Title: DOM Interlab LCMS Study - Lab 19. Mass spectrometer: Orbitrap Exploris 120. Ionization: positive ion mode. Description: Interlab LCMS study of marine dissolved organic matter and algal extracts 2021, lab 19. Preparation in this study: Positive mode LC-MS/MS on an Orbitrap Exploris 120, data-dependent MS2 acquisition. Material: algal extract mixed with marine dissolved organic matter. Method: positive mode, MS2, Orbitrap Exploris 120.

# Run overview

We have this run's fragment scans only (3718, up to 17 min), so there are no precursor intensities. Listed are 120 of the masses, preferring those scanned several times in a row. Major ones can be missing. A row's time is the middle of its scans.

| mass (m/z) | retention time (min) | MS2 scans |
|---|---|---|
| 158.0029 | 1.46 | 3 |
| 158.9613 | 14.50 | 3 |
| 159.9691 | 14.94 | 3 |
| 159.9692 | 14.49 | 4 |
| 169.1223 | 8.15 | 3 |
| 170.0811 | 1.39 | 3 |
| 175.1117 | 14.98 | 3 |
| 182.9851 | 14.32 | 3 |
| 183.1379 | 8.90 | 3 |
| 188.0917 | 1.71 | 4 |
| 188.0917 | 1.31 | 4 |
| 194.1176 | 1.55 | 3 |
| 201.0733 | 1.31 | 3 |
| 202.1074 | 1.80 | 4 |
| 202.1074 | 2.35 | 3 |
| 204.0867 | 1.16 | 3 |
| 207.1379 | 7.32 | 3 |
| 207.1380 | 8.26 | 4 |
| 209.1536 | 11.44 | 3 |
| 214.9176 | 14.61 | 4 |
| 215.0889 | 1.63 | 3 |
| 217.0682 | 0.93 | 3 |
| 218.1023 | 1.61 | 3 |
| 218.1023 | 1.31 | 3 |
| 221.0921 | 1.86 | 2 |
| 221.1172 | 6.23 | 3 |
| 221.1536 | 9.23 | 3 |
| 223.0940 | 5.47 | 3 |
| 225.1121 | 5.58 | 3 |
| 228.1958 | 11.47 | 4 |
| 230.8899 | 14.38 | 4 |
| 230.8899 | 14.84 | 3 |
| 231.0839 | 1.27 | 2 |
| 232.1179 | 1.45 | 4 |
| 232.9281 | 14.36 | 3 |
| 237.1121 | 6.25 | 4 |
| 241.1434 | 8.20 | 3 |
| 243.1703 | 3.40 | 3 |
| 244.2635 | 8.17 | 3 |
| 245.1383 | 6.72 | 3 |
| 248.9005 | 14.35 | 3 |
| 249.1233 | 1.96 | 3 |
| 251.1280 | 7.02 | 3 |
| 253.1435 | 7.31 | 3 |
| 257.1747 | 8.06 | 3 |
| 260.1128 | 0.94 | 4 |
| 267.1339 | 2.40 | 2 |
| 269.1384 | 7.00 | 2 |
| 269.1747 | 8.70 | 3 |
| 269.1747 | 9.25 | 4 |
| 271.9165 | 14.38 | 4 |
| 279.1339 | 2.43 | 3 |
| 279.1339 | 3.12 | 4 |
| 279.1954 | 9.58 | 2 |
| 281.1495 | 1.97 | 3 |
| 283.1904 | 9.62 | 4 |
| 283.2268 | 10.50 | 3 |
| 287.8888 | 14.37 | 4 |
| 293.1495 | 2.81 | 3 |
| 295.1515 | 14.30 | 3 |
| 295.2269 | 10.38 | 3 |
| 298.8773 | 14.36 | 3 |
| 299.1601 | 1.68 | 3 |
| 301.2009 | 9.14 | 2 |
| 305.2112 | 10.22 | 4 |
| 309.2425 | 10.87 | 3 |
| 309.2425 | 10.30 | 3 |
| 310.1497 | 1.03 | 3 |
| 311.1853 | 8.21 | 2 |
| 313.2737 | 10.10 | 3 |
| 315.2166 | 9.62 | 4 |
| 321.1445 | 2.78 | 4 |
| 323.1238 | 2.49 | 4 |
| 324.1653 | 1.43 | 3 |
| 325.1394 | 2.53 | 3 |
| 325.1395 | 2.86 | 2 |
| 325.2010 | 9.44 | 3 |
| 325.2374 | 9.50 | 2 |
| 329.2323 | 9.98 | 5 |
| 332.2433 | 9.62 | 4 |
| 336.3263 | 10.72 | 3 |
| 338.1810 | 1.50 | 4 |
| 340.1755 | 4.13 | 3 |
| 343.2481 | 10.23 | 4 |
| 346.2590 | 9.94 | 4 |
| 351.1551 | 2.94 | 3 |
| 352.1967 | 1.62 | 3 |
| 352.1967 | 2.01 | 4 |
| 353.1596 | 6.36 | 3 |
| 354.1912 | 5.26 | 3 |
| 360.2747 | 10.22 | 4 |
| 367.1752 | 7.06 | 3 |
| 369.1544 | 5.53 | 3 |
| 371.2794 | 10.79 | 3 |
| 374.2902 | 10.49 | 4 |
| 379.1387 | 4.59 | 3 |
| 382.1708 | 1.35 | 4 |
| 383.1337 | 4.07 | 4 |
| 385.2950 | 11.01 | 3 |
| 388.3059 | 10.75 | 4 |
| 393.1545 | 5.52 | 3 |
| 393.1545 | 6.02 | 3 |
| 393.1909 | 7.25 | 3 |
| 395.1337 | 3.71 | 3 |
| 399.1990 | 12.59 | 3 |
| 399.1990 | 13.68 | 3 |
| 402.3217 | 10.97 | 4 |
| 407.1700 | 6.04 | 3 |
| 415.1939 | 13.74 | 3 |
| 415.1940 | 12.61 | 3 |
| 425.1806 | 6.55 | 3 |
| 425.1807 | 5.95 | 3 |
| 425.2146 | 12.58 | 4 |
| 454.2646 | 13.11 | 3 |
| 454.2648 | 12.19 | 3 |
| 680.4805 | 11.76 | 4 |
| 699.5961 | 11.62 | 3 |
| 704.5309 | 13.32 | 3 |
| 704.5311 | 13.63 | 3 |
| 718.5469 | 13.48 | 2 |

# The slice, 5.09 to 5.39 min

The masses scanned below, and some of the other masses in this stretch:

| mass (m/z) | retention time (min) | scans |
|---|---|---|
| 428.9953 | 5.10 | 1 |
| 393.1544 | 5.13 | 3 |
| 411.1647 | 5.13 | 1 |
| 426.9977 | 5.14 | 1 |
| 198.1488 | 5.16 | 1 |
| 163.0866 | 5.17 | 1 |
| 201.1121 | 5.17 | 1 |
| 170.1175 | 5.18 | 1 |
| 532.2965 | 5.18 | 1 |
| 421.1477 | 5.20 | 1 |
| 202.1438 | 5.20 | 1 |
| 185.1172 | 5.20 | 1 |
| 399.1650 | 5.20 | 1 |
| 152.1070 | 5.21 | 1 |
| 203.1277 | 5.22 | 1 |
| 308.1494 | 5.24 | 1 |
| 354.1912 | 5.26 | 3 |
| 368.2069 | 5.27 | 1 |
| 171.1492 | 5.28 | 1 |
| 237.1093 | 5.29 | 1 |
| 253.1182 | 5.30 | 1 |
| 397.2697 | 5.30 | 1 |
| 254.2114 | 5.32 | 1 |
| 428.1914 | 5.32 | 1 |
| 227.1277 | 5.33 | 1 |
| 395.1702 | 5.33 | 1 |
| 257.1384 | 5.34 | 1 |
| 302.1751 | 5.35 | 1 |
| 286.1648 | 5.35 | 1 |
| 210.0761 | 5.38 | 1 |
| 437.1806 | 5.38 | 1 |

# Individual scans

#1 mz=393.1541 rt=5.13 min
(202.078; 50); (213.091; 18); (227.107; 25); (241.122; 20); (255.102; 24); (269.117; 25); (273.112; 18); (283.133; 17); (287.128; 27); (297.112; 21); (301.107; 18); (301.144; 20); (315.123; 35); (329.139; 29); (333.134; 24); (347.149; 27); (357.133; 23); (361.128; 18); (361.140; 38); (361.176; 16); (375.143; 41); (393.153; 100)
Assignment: C20H25O8+; most likely C20H24O8 as [M+H]+. No structure assigned.
Fragment ions: 213.091 = C14H13O2+ (loss of C6H12O6); 227.107 = C15H15O2+ (loss of C5H10O6); 241.122 = C16H17O2+ (loss of C4H8O6); 255.102 = C16H15O3+ (loss of C4H10O5); 269.117 = C17H17O3+ (loss of C3H8O5); 273.112 = C16H17O4+ (loss of C4H8O4); 283.133 = C18H19O3+ (loss of C2H6O5); 287.128 = C17H19O4+ (loss of C3H6O4); 297.112 = C18H17O4+; 301.107 = C17H17O5+ (loss of C3H8O3); 301.144 = C18H21O4+ (loss of C2H4O4); 315.123 = C18H19O5+ (loss of C2H6O3); 329.139 = C19H21O5+ (loss of CH2O2 + H2O); 333.134 = C18H21O6+ (loss of C2H4O2); 347.149 = C19H23O6+ (loss of CH2O2); 357.133 = C20H21O6+ (loss of 2 H2O); 361.128 = C19H21O7+ (loss of CH4O); 375.143 = C20H23O7+ (loss of H2O); 393.153 = C20H25O8+ precursor

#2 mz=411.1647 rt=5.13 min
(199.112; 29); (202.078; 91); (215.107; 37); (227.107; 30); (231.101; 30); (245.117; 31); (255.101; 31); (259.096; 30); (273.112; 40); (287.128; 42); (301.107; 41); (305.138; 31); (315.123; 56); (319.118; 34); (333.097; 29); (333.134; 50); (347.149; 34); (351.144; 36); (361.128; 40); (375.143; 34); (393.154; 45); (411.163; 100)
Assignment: C20H27O9+; most likely C20H26O9 as [M+H]+. No structure assigned.
Fragment ions: 199.112 = C14H15O+; 215.107 = C14H15O2+ (loss of C6H12O7); 227.107 = C15H15O2+ (loss of C5H12O7); 231.101 = C14H15O3+ (loss of C6H12O6); 245.117 = C15H17O3+ (loss of C5H10O6); 259.096 = C15H15O4+ (loss of C5H12O5); 273.112 = C16H17O4+ (loss of C4H10O5); 287.128 = C17H19O4+ (loss of C3H8O5); 301.107 = C17H17O5+; 305.138 = C17H21O5+ (loss of C3H6O4); 315.123 = C18H19O5+; 319.118 = C17H19O6+ (loss of C3H8O3); 333.097 = C17H17O7+; 333.134 = C18H21O6+ (loss of C2H6O3); 347.149 = C19H23O6+ (loss of CH2O2 + H2O); 351.144 = C18H23O7+ (loss of C2H4O2); 361.128 = C19H21O7+; 375.143 = C20H23O7+ (loss of 2 H2O); 393.154 = C20H25O8+ (loss of H2O); 411.163 = C20H27O9+ precursor

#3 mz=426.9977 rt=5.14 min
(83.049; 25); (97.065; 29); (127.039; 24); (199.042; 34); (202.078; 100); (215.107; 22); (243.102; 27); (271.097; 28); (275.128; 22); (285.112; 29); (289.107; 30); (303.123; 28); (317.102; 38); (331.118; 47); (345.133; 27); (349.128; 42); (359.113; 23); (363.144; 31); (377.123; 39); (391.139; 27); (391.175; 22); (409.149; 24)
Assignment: Low-mass fragments fit 127.039 C6H7O3+, 97.065 C6H9O+, 83.049 C5H7O+.

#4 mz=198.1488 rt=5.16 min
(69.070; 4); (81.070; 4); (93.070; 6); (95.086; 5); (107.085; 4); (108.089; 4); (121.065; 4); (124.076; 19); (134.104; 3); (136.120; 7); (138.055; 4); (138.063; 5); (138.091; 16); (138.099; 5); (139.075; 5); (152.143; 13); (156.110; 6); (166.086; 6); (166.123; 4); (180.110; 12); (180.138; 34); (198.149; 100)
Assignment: The ion is C11H20NO2+.
Fragment ions: 69.070 = C5H9+ (loss of C6H11NO2); 81.070 = C6H9+ (loss of C5H11NO2); 93.070 = C7H9+ (loss of C4H11NO2); 95.086 = C7H11+ (loss of C4H9NO2); 107.085 = C8H11+ (loss of C3H9NO2); 121.065 = C8H9O+; 124.076 = C7H10NO+ (loss of C4H10O); 138.091 = C8H12NO+ (loss of C3H8O); 139.075 = C8H11O2+ (loss of C3H9N); 152.143 = C10H18N+ (loss of CH2O2); 166.123 = C10H16NO+ (loss of CH4O); 180.138 = C11H18NO+ (loss of H2O); 198.149 = C11H20NO2+ precursor

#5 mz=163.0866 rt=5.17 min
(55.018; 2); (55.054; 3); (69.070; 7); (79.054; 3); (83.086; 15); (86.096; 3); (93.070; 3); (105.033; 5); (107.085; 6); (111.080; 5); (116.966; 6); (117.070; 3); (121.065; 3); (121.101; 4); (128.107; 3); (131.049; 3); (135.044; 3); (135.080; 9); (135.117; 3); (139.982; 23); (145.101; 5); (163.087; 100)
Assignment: Ion formula probably C9H11N2O+.

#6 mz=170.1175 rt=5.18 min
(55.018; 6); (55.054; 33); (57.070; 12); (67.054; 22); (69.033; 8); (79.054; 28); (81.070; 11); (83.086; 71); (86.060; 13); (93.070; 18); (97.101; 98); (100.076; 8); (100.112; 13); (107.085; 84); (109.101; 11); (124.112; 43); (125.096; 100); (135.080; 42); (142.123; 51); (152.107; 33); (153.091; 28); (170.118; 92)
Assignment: The ion is C9H16NO2+.
Fragment ions: 55.018 = C3H3O+ (loss of C6H13NO); 55.054 = C4H7+ (loss of C5H9NO2); 57.070 = C4H9+ (loss of C5H7NO2); 67.054 = C5H7+ (loss of C4H9NO2); 69.033 = C4H5O+ (loss of C5H11NO); 79.054 = C6H7+ (loss of C3H9NO2); 81.070 = C6H9+ (loss of C3H7NO2); 83.086 = C6H11+ (loss of C3H5NO2); 86.060 = C4H8NO+ (loss of C5H8O); 93.070 = C7H9+ (loss of C2H7NO2); 97.101 = C7H13+ (loss of C2H3NO2); 100.076 = C5H10NO+ (loss of C4H6O); 100.112 = C6H14N+ (loss of C3H2O2); 107.085 = C8H11+ (loss of CH5NO2); 109.101 = C8H13+ (loss of CH3NO2); 124.112 = C8H14N+ (loss of CH2O2); 125.096 = C8H13O+ (loss of CH3NO); 135.080 = C9H11O+ (loss of H2O + NH3); 142.123 = C8H16NO+ (loss of CO); 152.107 = C9H14NO+ (loss of H2O); 153.091 = C9H13O2+ (loss of NH3); 170.118 = C9H16NO2+ precursor

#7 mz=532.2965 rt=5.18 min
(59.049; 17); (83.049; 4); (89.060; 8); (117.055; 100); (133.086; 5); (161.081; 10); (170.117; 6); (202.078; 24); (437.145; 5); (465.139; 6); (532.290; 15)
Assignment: C22H46NO13+; most likely C22H42O13 as [M+NH4]+. No structure assigned. Likely class: Carboxylic acids and derivatives.
Structure candidates for C22H42O13 [M+NH4]+, most likely first: 6% COC(=O)COCCOCCOCCOCCOCCOCCOCCOCCOCC(=O)OC; 5% O=C(O)CCOCCOCCOCCOCCOCCOCCOCCOCCOCCC(=O)O; 89% not listed
Fragment ions: 59.049 = C3H7O+; 83.049 = C5H7O+; 89.060 = C4H9O2+; 117.055 = C5H9O3+; 133.086 = C6H13O3+; 161.081 = C7H13O4+; 170.117 = C9H16NO2+; 532.290 = C22H46NO13+ precursor

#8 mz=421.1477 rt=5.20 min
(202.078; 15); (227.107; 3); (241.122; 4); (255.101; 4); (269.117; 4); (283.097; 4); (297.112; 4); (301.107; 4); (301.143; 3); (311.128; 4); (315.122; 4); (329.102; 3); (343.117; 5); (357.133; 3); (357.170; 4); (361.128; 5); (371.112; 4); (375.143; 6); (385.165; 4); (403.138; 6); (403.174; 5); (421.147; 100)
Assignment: Mass differences fit H2O to 403.138.

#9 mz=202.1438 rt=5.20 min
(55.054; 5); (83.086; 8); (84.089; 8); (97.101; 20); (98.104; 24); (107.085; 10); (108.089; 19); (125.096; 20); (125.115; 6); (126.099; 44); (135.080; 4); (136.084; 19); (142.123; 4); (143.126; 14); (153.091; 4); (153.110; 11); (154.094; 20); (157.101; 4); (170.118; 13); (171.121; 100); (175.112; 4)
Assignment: The ion is C10H20NO3+. Some main peaks are unassigned, so the spectrum may be mixed.

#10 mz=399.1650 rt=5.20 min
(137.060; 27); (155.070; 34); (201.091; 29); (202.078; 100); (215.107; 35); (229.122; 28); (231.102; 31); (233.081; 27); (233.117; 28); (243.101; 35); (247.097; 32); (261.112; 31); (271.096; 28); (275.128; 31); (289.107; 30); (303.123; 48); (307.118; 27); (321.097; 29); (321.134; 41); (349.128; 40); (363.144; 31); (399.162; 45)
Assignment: C19H27O9+; most likely C19H26O9 as [M+H]+. No structure assigned.
Fragment ions: 137.060 = C8H9O2+; 155.070 = C8H11O3+; 201.091 = C13H13O2+ (loss of C6H14O7); 215.107 = C14H15O2+ (loss of C5H12O7); 229.122 = C15H17O2+ (loss of C4H10O7); 231.102 = C14H15O3+ (loss of C5H12O6); 233.081 = C13H13O4+ (loss of C6H14O5); 233.117 = C14H17O3+ (loss of C5H10O6); 247.097 = C14H15O4+ (loss of C5H12O5); 261.112 = C15H17O4+ (loss of C4H10O5); 271.096 = C16H15O4+; 275.128 = C16H19O4+ (loss of C3H8O5); 289.107 = C16H17O5+; 303.123 = C17H19O5+; 307.118 = C16H19O6+ (loss of C3H8O3); 321.097 = C16H17O7+; 321.134 = C17H21O6+ (loss of C2H6O3); 349.128 = C18H21O7+; 363.144 = C19H23O7+ (loss of 2 H2O); 399.162 = C19H27O9+ precursor

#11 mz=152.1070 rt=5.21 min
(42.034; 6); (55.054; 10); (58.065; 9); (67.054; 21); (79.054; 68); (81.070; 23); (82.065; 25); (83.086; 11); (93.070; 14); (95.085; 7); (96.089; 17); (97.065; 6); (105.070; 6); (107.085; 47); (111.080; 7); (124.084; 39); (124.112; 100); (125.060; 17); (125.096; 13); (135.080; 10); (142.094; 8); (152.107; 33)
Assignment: The ion is C9H14NO+.
Fragment ions: 42.034 = C2H4N+ (loss of C7H10O); 55.054 = C4H7+ (loss of C5H7NO); 58.065 = C3H8N+ (loss of C6H6O); 67.054 = C5H7+ (loss of C4H7NO); 79.054 = C6H7+ (loss of C3H7NO); 81.070 = C6H9+ (loss of C3H5NO); 82.065 = C5H8N+ (loss of C4H6O); 83.086 = C6H11+ (loss of C3H3NO); 93.070 = C7H9+ (loss of C2H5NO); 95.085 = C7H11+ (loss of C2H3NO); 97.065 = C6H9O+ (loss of C3H5N); 105.070 = C8H9+ (loss of CH5NO); 107.085 = C8H11+ (loss of CH3NO); 111.080 = C7H11O+ (loss of C2H3N); 124.112 = C8H14N+ (loss of CO); 125.096 = C8H13O+ (loss of HCN); 135.080 = C9H11O+ (loss of NH3); 152.107 = C9H14NO+ precursor

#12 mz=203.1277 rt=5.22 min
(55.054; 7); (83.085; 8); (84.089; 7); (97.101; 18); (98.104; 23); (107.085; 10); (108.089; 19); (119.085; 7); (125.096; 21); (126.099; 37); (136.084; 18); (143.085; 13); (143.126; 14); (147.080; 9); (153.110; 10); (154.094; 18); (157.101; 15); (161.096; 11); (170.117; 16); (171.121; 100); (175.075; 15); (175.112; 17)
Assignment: C10H19O4+; most likely C10H18O4 as [M+H]+. No structure assigned. Some main peaks are unassigned, so the spectrum may be mixed.

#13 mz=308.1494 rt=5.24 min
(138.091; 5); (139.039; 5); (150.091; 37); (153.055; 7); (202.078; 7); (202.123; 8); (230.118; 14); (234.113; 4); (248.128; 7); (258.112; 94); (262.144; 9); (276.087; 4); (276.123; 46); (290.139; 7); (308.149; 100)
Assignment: C16H22NO5+; most likely C16H21NO5 as [M+H]+. No structure assigned.
Fragment ions: 138.091 = C8H12NO+ (loss of C8H10O4); 139.039 = C7H7O3+ (loss of C9H15NO2); 150.091 = C9H12NO+ (loss of C7H10O4); 153.055 = C8H9O3+ (loss of C8H13NO2); 202.123 = C13H16NO+ (loss of C3H6O4); 230.118 = C14H16NO2+ (loss of C2H6O3); 234.113 = C13H16NO3+ (loss of C3H6O2); 248.128 = C14H18NO3+ (loss of C2H4O2); 258.112 = C15H16NO3+; 262.144 = C15H20NO3+ (loss of CH2O2); 276.123 = C15H18NO4+ (loss of CH4O); 290.139 = C16H20NO4+ (loss of H2O); 308.149 = C16H22NO5+ precursor

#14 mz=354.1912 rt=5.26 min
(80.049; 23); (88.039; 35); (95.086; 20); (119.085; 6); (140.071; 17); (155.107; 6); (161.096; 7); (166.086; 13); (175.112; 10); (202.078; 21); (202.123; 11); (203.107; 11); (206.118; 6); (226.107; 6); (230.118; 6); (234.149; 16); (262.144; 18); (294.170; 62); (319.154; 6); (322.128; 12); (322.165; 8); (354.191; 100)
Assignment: C18H28NO6+; most likely C18H27NO6 as [M+H]+. No structure assigned. Likely class: Carboxylic acids and derivatives.
Structure candidates for C18H27NO6 [M+H]+, most likely first: 12% COC(=O)CC1C(C(C)=CC=CC(C)C(=O)OC)CNC1C(=O)OC (in silico); 88% not listed
Fragment ions: 80.049 = C5H6N+; 88.039 = C3H6NO2+; 95.086 = C7H11+; 119.085 = C9H11+; 140.071 = C7H10NO2+; 155.107 = C9H15O2+ (loss of C9H13NO4); 161.096 = C11H13O+ (loss of C7H15NO5); 166.086 = C9H12NO2+ (loss of C9H16O4); 175.112 = C12H15O+ (loss of C6H13NO5); 202.123 = C13H16NO+ (loss of C5H12O5); 203.107 = C13H15O2+ (loss of C5H13NO4); 206.118 = C12H16NO2+ (loss of C6H12O4); 226.107 = C11H16NO4+ (loss of C7H12O2); 234.149 = C14H20NO2+ (loss of C4H8O4); 262.144 = C15H20NO3+ (loss of C3H8O3); 294.170 = C16H24NO4+ (loss of C2H4O2); 319.154 = C18H23O5+ (loss of H2O + NH3); 322.165 = C17H24NO5+ (loss of CH4O); 354.191 = C18H28NO6+ precursor

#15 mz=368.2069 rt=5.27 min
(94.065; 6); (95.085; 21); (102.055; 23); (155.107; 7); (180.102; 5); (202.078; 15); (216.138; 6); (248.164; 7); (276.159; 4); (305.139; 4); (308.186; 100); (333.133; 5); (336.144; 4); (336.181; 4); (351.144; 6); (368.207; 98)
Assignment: C19H30NO6+; most likely C19H29NO6 as [M+H]+. No structure assigned.
Fragment ions: 94.065 = C6H8N+; 95.085 = C7H11+; 102.055 = C4H8NO2+; 155.107 = C9H15O2+; 180.102 = C10H14NO2+ (loss of C9H16O4); 216.138 = C14H18NO+ (loss of C5H12O5); 248.164 = C15H22NO2+ (loss of C4H8O4); 276.159 = C16H22NO3+ (loss of C3H8O3); 305.139 = C17H21O5+; 308.186 = C17H26NO4+ (loss of C2H4O2); 336.181 = C18H26NO5+ (loss of CH4O); 368.207 = C19H30NO6+ precursor

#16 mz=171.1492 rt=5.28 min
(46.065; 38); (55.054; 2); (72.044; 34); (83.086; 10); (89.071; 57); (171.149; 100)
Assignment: [M+H]+ of C9H18N2O: 3-Cyclohexyl-1,1-dimethylurea, CN(C)C(=O)NC1CCCCC1. Likely class: Organic carbonic acids and derivatives.
Structure candidates for C9H18N2O [M+H]+, most likely first: 91% 3-Cyclohexyl-1,1-dimethylurea, CN(C)C(=O)NC1CCCCC1; 9% not listed
Fragment ions: 46.065 = C2H8N+ (loss of C7H11NO); 55.054 = C4H7+ (loss of C5H12N2O); 72.044 = C3H6NO+ (loss of C6H13N); 83.086 = C6H11+ (piece *C1CCCCC1); 89.071 = C3H9N2O+ (loss of C6H10); 171.149 = C9H19N2O+ precursor

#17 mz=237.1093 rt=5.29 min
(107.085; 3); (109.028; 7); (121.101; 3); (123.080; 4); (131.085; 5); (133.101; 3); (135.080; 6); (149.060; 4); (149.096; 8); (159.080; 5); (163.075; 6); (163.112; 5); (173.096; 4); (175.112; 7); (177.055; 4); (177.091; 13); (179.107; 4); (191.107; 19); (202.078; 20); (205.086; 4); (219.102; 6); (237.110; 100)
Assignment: Low-mass fragments fit 107.085 C8H11+.

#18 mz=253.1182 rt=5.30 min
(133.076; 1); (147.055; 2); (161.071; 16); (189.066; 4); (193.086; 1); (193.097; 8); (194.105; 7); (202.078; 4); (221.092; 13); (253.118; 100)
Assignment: C12H17N2O4+; most likely C12H16N2O4 as [M+H]+. No structure assigned.
Structure candidates for C12H16N2O4 [M+H]+, most likely first: 11% methyl 3-[5-(3-methoxy-3-oxopropyl)pyrazin-2-yl]propanoate, COC(=O)CCc1cnc(CCC(=O)OC)cn1; 89% not listed
Fragment ions: 133.076 = C8H9N2+ (loss of C4H8O4); 147.055 = C8H7N2O+ (loss of C4H10O3); 161.071 = C9H9N2O+ (loss of C3H8O3); 189.066 = C10H9N2O2+; 193.086 = C11H13O3+ (loss of CH4N2O); 193.097 = C10H13N2O2+ (loss of C2H4O2); 194.105 = C10H14N2O2+•; 221.092 = C11H13N2O3+ (loss of CH4O); 253.118 = C12H17N2O4+ precursor

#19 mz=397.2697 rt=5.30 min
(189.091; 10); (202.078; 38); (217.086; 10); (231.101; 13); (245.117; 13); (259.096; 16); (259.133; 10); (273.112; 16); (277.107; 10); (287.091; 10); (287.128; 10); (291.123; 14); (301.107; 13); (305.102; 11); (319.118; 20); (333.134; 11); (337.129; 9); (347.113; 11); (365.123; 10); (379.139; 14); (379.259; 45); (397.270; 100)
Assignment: Mass differences fit H2O to 379.259.

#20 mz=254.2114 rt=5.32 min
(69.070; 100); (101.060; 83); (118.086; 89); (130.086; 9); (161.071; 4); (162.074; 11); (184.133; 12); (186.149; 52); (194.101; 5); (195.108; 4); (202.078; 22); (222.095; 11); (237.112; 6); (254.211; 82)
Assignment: The ion is C15H28NO2+.
Fragment ions: 69.070 = C5H9+ (loss of C10H19NO2); 101.060 = C5H9O2+ (loss of C10H19N); 118.086 = C5H12NO2+ (loss of C10H16); 130.086 = C6H12NO2+ (loss of C9H16); 184.133 = C10H18NO2+ (loss of C5H10); 186.149 = C10H20NO2+ (loss of C5H8); 254.211 = C15H28NO2+ precursor

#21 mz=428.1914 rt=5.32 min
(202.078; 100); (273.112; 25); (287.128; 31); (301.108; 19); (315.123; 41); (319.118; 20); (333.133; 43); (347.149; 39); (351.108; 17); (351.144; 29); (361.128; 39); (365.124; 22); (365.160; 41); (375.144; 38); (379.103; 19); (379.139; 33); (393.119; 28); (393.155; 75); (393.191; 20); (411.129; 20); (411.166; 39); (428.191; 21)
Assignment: C20H30NO9+; most likely C20H26O9 as [M+NH4]+. No structure assigned.
Fragment ions: 287.128 = C17H19O4+; 301.108 = C17H17O5+; 315.123 = C18H19O5+; 319.118 = C17H19O6+; 333.133 = C18H21O6+; 347.149 = C19H23O6+; 351.108 = C17H19O8+; 351.144 = C18H23O7+ (loss of C2H7NO2); 361.128 = C19H21O7+; 365.124 = C18H21O8+; 365.160 = C19H25O7+ (loss of CH5NO2); 375.144 = C20H23O7+ (loss of 2 H2O + NH3); 379.139 = C19H23O8+; 393.155 = C20H25O8+ (loss of H2O + NH3); 411.166 = C20H27O9+ (loss of NH3); 428.191 = C20H30NO9+ precursor

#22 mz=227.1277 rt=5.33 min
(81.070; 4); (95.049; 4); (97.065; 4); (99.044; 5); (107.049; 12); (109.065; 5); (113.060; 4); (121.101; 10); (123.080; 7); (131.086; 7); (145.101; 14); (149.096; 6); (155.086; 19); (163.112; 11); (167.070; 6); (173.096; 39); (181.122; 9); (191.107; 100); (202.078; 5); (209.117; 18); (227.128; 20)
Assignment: C12H19O4+; most likely C12H18O4 as [M+H]+. No structure assigned.
Fragment ions: 81.070 = C6H9+ (loss of C6H10O4); 95.049 = C6H7O+ (loss of C6H12O3); 97.065 = C6H9O+ (loss of C6H10O3); 99.044 = C5H7O2+ (loss of C7H12O2); 107.049 = C7H7O+ (loss of C5H12O3); 109.065 = C7H9O+ (loss of C5H10O3); 113.060 = C6H9O2+ (loss of C6H10O2); 131.086 = C10H11+; 145.101 = C11H13+; 149.096 = C10H13O+ (loss of C2H6O3); 155.086 = C12H11+; 163.112 = C11H15O+ (loss of CH2O2 + H2O); 167.070 = C9H11O3+ (loss of C3H8O); 173.096 = C12H13O+ (loss of 3 H2O); 181.122 = C11H17O2+ (loss of CH2O2); 191.107 = C12H15O2+ (loss of 2 H2O); 209.117 = C12H17O3+ (loss of H2O); 227.128 = C12H19O4+ precursor

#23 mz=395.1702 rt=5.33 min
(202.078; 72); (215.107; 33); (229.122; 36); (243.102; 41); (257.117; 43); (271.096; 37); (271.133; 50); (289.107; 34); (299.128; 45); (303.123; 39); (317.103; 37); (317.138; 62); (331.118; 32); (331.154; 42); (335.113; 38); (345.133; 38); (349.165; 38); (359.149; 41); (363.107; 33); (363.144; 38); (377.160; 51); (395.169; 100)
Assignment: C20H27O8+; most likely C20H26O8 as [M+H]+. No structure assigned.
Fragment ions: 215.107 = C14H15O2+ (loss of C6H12O6); 229.122 = C15H17O2+ (loss of C5H10O6); 243.102 = C15H15O3+ (loss of C5H12O5); 257.117 = C16H17O3+ (loss of C4H10O5); 271.133 = C17H19O3+ (loss of C3H8O5); 289.107 = C16H17O5+ (loss of C4H10O3); 299.128 = C18H19O4+; 303.123 = C17H19O5+ (loss of C3H8O3); 317.103 = C17H17O6+; 317.138 = C18H21O5+ (loss of C2H6O3); 331.118 = C18H19O6+; 331.154 = C19H23O5+ (loss of CH2O2 + H2O); 335.113 = C17H19O7+ (loss of C3H8O); 345.133 = C19H21O6+; 349.165 = C19H25O6+ (loss of CH2O2); 359.149 = C20H23O6+ (loss of 2 H2O); 363.144 = C19H23O7+ (loss of CH4O); 377.160 = C20H25O7+ (loss of H2O); 395.169 = C20H27O8+ precursor

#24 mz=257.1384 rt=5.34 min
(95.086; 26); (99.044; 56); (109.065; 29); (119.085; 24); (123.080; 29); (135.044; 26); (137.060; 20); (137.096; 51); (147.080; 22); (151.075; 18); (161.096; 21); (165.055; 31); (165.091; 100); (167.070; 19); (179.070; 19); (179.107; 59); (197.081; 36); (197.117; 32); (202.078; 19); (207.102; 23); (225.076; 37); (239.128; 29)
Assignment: The ion is C13H21O5+.
Fragment ions: 95.086 = C7H11+ (loss of C6H10O5); 99.044 = C5H7O2+ (loss of C8H14O3); 109.065 = C7H9O+ (loss of C6H12O4); 119.085 = C9H11+ (loss of C4H10O5); 135.044 = C8H7O2+; 137.060 = C8H9O2+ (loss of C5H12O3); 137.096 = C9H13O+ (loss of C4H8O4); 147.080 = C10H11O+; 151.075 = C9H11O2+ (loss of C4H10O3); 161.096 = C11H13O+; 165.091 = C10H13O2+ (loss of C3H8O3); 167.070 = C9H11O3+ (loss of C4H10O2); 179.070 = C10H11O3+; 179.107 = C11H15O2+ (loss of C2H6O3); 197.081 = C10H13O4+ (loss of C3H8O); 197.117 = C11H17O3+ (loss of C2H4O2); 207.102 = C12H15O3+; 239.128 = C13H19O4+ (loss of H2O)

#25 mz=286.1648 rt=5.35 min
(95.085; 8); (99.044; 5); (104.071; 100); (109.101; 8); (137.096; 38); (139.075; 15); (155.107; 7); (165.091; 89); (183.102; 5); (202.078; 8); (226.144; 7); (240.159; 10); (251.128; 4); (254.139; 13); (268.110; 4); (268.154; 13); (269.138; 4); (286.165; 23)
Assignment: The ion is C14H24NO5+.
Fragment ions: 95.085 = C7H11+ (loss of C7H13NO5); 99.044 = C5H7O2+ (loss of C9H17NO3); 104.071 = C4H10NO2+ (loss of C10H14O3); 109.101 = C8H13+ (loss of C6H11NO5); 137.096 = C9H13O+ (loss of C5H11NO4); 139.075 = C8H11O2+ (loss of C6H13NO3); 155.107 = C9H15O2+ (loss of C5H9NO3); 165.091 = C10H13O2+ (loss of C4H11NO3); 183.102 = C10H15O3+ (loss of C4H9NO2); 226.144 = C12H20NO3+ (loss of C2H4O2); 240.159 = C13H22NO3+ (loss of CH2O2); 251.128 = C14H19O4+ (loss of H2O + NH3); 254.139 = C13H20NO4+ (loss of CH4O); 268.154 = C14H22NO4+ (loss of H2O); 269.138 = C14H21O5+ (loss of NH3); 286.165 = C14H24NO5+ precursor

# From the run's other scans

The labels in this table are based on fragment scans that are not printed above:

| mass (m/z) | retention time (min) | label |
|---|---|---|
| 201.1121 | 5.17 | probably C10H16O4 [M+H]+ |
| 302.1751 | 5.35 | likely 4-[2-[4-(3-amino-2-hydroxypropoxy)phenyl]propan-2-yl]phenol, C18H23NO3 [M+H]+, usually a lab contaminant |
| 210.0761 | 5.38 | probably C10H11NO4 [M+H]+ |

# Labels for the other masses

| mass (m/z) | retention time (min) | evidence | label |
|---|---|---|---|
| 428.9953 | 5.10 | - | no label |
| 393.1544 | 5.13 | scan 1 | probably C20H24O8 [M+H]+ |
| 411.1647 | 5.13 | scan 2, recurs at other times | probably C20H26O9 [M+H]+ (perhaps background, or a peak's tail) |
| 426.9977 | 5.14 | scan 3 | no label |
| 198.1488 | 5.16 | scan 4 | C11H20NO2+ |
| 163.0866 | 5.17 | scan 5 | tentatively C9H11N2O+ |
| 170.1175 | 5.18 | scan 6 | C9H16NO2+ |
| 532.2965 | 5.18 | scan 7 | probably C22H42O13 [M+NH4]+ |
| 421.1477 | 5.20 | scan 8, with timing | probably [M+Na]+ of the molecule that gives 399.1650 (C19H26O9) |
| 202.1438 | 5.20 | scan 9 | probably C10H20NO3+ (the spectrum may be mixed) |
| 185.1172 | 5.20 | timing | probably [M+H-H2O]+ of the molecule that gives 203.1277 (C10H18O4) |
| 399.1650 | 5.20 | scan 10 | probably C19H26O9 [M+H]+ |
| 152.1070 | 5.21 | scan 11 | C9H14NO+ |
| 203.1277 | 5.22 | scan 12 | probably C10H18O4 [M+H]+ (the spectrum may be mixed) |
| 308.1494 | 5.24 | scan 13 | probably C16H21NO5 [M+H]+ |
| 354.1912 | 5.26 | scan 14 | probably C18H27NO6 [M+H]+ |
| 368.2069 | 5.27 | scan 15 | probably C19H29NO6 [M+H]+ |
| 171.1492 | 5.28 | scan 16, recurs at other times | 3-Cyclohexyl-1,1-dimethylurea, C9H18N2O [M+H]+ (perhaps background, or a peak's tail) |
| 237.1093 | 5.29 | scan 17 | no label |
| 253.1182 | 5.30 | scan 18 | probably C12H16N2O4 [M+H]+ |
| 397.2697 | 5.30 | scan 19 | no label |
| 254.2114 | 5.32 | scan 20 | C15H28NO2+ |
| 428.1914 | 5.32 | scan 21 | probably C20H26O9 [M+NH4]+ |
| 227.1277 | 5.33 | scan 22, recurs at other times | probably C12H18O4 [M+H]+ (perhaps background, or a peak's tail) |
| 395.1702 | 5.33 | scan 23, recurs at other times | probably C20H26O8 [M+H]+ (perhaps background, or a peak's tail) |
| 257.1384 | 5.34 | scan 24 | C13H21O5+ |
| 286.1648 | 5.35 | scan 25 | C14H24NO5+ |
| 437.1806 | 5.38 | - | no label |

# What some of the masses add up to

- At 5.20 min, 2 masses probably come from one molecule, C19H26O9: 399.1650 [M+H]+ and 421.1477 [M+Na]+.
- At 5.22 min, 2 masses probably come from one molecule, C10H18O4: 203.1277 [M+H]+ and 185.1172 [M+H-H2O]+.